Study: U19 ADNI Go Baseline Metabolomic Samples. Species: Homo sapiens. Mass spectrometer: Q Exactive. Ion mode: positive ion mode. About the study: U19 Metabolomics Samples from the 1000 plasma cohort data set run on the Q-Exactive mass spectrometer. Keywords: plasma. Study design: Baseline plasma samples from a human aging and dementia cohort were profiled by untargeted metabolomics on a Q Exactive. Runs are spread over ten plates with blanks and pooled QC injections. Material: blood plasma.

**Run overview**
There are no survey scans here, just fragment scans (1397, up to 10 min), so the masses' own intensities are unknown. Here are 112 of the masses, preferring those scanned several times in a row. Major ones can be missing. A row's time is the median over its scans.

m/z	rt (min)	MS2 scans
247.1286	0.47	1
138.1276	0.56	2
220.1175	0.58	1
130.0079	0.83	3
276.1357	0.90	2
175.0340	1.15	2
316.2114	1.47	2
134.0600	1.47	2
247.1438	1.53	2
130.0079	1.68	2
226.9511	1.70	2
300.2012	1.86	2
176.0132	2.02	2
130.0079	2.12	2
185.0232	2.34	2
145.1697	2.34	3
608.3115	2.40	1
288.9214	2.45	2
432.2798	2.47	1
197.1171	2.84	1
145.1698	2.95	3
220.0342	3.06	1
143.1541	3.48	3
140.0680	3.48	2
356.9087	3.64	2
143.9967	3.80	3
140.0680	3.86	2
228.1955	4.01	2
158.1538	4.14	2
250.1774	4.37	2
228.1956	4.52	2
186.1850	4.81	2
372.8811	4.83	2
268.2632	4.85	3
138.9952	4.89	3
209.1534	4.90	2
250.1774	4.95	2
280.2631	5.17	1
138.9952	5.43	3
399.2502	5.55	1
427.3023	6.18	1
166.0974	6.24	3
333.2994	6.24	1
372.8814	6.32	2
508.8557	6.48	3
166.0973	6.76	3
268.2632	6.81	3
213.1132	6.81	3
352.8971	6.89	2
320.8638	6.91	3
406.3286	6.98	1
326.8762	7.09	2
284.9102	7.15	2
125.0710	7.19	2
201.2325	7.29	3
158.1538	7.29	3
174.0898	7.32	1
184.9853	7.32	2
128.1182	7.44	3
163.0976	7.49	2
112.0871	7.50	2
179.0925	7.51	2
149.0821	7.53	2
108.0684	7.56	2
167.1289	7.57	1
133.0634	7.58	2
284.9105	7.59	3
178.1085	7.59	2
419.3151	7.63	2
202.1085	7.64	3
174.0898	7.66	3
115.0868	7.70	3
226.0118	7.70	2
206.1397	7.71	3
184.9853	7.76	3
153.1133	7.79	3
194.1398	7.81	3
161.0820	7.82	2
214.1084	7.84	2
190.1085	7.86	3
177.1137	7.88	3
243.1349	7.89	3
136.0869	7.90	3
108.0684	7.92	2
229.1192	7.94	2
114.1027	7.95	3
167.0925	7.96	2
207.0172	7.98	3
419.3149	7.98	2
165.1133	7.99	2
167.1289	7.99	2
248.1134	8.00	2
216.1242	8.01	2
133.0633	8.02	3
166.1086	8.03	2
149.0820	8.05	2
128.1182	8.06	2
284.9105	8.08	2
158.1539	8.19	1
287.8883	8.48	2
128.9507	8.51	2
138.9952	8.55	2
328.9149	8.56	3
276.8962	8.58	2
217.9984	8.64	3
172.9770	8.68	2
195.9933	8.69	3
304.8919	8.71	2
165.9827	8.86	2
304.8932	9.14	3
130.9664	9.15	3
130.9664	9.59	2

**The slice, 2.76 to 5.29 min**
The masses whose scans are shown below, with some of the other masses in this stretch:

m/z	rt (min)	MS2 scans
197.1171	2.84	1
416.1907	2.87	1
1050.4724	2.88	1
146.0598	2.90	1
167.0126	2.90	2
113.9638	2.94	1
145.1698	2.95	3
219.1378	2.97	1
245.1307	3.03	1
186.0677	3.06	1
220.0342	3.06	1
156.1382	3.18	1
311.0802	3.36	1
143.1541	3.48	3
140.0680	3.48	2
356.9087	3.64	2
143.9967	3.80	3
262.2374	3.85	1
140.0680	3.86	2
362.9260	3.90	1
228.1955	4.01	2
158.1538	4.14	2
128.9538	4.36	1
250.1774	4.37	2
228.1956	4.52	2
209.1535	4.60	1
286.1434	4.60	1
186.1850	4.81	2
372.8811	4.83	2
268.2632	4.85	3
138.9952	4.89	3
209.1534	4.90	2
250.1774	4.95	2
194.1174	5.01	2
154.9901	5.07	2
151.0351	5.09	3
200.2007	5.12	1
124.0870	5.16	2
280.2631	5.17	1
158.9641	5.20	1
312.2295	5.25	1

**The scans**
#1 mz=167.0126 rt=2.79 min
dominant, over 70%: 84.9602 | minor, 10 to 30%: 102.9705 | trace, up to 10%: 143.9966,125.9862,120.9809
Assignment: Likely inorganic or metal-containing ion. Confidence 0.80.

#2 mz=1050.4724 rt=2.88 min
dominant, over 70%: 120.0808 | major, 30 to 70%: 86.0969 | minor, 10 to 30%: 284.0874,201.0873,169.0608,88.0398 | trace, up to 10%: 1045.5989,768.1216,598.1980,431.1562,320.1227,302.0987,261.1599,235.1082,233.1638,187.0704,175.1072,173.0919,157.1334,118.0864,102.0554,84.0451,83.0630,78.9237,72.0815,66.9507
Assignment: Best ion formula, uncertain: C45H68N11O18+. Confidence 0.60.
Assigned peaks: m/z 72.0815 C4H10N+ | m/z 84.0451 C4H6NO+ | m/z 86.0969 C5H12N+ | m/z 88.0398 C3H6NO2+ | m/z 102.0554 C4H8NO2+ | m/z 118.0864 C5H12NO2+ | m/z 120.0808 C8H10N+ | m/z 157.1334 C8H17N2O+ | m/z 169.0608 C7H9N2O3+ | m/z 173.0919 C7H13N2O3+ | m/z 175.1072 C7H15N2O3+ | m/z 201.0873 C8H13N2O4+ | m/z 235.1082 C12H15N2O3+ | m/z 261.1599 C15H21N2O2+ | m/z 284.0874 C11H14N3O6+ | m/z 431.1562 C20H23N4O7+

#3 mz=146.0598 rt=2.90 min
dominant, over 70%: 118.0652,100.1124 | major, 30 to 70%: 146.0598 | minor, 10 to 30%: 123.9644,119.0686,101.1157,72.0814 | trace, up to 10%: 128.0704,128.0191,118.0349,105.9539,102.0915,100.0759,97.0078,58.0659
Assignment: Composition C9H8NO+; not identified further.

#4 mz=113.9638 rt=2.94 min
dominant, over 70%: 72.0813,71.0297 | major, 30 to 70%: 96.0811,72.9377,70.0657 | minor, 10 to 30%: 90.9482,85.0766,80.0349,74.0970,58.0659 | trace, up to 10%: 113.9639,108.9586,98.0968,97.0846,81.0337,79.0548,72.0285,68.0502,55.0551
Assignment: No formula scored well. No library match.

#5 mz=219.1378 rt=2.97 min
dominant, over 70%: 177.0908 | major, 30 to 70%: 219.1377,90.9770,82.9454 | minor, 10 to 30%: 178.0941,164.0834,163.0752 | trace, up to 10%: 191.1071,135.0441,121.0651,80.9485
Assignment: Likely formula C14H18O2 ([M+H]+, ion C14H19O2+). Confidence 0.74.
Candidates for C14H18O2 [M+H]+, with the chance of each: 2,2,7,7-tetramethyl-3,6-dihydrofuro[3,2-g][1]benzofuran, CC1(C)Cc2ccc3c(c2O1)OC(C)(C)C3: 37% | 2,2-dimethyl-7-(2-methylprop-2-enoxy)-3H-1-benzofuran, C=C(C)COc1cccc2c1OC(C)(C)C2: 16% | 3,8-dimethyl-2,3,4,7,8,9-hexahydropyrano[2,3-g]chromene, CC1COc2cc3c(cc2C1)OCC(C)C3: 6% | none of these: 41%
Assigned peaks: m/z 121.0651 C8H9O+ (C6H10O lost) | m/z 135.0441 C8H7O2+ (C6H12 lost) | m/z 163.0752 C10H11O2+ (C4H8 lost) | m/z 164.0834 C10H12O2+• | m/z 177.0908 C11H13O2+ (C3H6 lost) | m/z 191.1071 C12H15O2+ (C2H4 lost) | m/z 219.1377 precursor

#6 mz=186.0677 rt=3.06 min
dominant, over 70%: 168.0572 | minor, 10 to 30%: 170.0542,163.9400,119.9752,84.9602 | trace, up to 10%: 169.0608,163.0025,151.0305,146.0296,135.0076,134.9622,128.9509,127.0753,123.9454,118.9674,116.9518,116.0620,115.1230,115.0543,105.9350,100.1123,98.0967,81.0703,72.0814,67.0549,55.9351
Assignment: Composition C9H13ClNO+; not identified further. Confidence 0.93. Likely class: Benzene and substituted derivatives. Possibly formed in the source.
Assigned peaks: m/z 67.0549 C5H7+ | m/z 72.0814 C4H10N+ | m/z 81.0703 C6H9+ | m/z 98.0967 C6H12N+ (C3HClO lost) | m/z 151.0305 C9H8Cl+ (H2O + NH3 lost) | m/z 168.0572 C9H11ClN+ (H2O lost)

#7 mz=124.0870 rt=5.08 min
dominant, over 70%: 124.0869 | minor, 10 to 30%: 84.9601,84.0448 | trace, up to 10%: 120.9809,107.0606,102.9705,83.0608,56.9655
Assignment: Best ion formula, uncertain: C6H10N3+.

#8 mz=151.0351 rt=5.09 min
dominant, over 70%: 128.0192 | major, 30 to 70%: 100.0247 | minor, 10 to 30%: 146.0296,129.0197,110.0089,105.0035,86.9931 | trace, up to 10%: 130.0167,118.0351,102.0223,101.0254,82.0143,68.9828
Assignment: Likely magnesium adduct ion: MgC5H7N2O2+. Confidence 0.79.

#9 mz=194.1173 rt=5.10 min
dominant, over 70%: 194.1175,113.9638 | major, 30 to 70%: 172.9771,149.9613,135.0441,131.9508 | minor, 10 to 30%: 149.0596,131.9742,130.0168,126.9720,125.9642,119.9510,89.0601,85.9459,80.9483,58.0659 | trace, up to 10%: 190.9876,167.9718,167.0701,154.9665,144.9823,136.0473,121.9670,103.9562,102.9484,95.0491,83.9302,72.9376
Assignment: Composition C11H16NO2+; not identified further. This scan alone may not settle the call. Much of the strong signal is not assigned to this ion.

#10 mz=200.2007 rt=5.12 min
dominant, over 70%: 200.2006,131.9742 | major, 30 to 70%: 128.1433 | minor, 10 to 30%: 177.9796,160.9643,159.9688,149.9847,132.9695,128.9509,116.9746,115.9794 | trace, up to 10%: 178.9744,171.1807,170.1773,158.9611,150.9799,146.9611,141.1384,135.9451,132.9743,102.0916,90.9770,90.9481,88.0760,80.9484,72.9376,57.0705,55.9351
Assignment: Composition C12H26NO+; not identified further. This scan alone may not settle the call. Much of the strong signal is not assigned to this ion.

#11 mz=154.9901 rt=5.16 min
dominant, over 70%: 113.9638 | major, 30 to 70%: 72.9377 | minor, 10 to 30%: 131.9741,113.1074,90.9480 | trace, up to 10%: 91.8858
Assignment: Likely inorganic or metal-containing ion. Confidence 0.80.

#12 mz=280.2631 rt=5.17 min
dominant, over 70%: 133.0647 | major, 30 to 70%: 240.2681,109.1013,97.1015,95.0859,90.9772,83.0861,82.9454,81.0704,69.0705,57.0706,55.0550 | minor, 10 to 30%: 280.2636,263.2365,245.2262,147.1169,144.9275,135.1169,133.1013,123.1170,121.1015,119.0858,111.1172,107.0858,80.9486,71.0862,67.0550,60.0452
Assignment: Best ion formula, uncertain: C18H34NO+. Confidence 0.86.
Assigned peaks: m/z 55.0550 C4H7+ | m/z 57.0706 C4H9+ | m/z 60.0452 C2H6NO+ | m/z 67.0550 C5H7+ | m/z 69.0705 C5H9+ | m/z 71.0862 C5H11+ | m/z 81.0704 C6H9+ | m/z 83.0861 C6H11+ | m/z 95.0859 C7H11+ | m/z 97.1015 C7H13+ | m/z 107.0858 C8H11+ | m/z 109.1013 C8H13+ | m/z 111.1172 C8H15+ | m/z 119.0858 C9H11+ | m/z 121.1015 C9H13+ | m/z 123.1170 C9H15+ | m/z 133.1013 C10H13+ | m/z 135.1169 C10H15+ | m/z 147.1169 C11H15+ | m/z 245.2262 C18H29+ (H2O + NH3 lost) | m/z 263.2365 C18H31O+ (NH3 lost) | m/z 280.2636 precursor

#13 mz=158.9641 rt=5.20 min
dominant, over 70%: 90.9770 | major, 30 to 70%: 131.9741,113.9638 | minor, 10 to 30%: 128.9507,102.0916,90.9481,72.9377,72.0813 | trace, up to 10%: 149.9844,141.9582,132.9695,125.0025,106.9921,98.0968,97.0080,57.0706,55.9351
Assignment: Likely salt cluster ion. Confidence 0.80.

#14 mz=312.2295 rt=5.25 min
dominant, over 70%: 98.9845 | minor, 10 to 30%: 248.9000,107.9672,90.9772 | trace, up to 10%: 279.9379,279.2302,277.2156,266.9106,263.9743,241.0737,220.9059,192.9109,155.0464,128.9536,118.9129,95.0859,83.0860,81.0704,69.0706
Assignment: Best ion formula, uncertain: C14H35NO4P+. This scan alone may not settle the call. Confidence 0.70.
Candidates for C14H31O4P [M+NH4]+, with the chance of each: dibutyl hexyl phosphate, CCCCCCOP(=O)(OCCCC)OCCCC: 10% | none of these: 90%
Assigned peaks: m/z 69.0706 C5H9+ | m/z 81.0704 C6H9+ | m/z 83.0860 C6H11+ | m/z 95.0859 C7H11+ | m/z 98.9845 H4O4P+ | m/z 155.0464 C4H12O4P+

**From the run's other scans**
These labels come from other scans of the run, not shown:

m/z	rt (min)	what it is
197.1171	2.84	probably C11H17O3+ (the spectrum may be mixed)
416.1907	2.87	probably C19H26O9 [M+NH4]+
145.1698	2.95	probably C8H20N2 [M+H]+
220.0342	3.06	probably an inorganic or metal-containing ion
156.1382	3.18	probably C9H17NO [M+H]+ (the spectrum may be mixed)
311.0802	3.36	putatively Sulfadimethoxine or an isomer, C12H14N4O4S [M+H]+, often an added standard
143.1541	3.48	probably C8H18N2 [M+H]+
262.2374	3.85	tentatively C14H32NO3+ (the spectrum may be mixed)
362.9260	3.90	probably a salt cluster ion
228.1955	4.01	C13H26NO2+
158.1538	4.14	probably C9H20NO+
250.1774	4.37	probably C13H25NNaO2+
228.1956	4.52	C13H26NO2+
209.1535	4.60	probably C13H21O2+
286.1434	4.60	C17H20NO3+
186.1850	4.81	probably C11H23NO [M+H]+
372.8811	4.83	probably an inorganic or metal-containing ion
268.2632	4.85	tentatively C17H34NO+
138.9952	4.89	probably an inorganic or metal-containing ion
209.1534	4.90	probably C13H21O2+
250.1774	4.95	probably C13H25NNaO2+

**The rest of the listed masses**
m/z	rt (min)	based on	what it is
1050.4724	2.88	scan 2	tentatively C45H68N11O18+
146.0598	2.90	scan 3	probably C9H8NO+
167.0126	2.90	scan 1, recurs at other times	probably an inorganic or metal-containing ion (perhaps background, or a peak's tail)
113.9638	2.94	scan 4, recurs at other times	not assigned (perhaps background, or a peak's tail)
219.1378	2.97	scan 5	probably C14H18O2 [M+H]+
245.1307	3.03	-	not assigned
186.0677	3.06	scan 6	C9H13ClNO+
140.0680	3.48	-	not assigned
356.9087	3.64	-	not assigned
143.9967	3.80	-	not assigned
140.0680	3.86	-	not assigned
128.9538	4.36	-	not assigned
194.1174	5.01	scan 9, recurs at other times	probably C11H16NO2+ (the spectrum may be mixed) (perhaps background, or a peak's tail)
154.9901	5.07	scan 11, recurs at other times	probably an inorganic or metal-containing ion (perhaps background, or a peak's tail)
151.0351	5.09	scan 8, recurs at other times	probably a magnesium adduct ion (perhaps background, or a peak's tail)
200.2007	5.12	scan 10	probably C12H26NO+ (the spectrum may be mixed)
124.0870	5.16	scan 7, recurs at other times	tentatively C6H10N3+ (perhaps background, or a peak's tail)
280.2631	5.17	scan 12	tentatively C18H34NO+
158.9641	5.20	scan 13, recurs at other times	probably a salt cluster ion (perhaps background, or a peak's tail)
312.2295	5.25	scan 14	tentatively C14H35NO4P+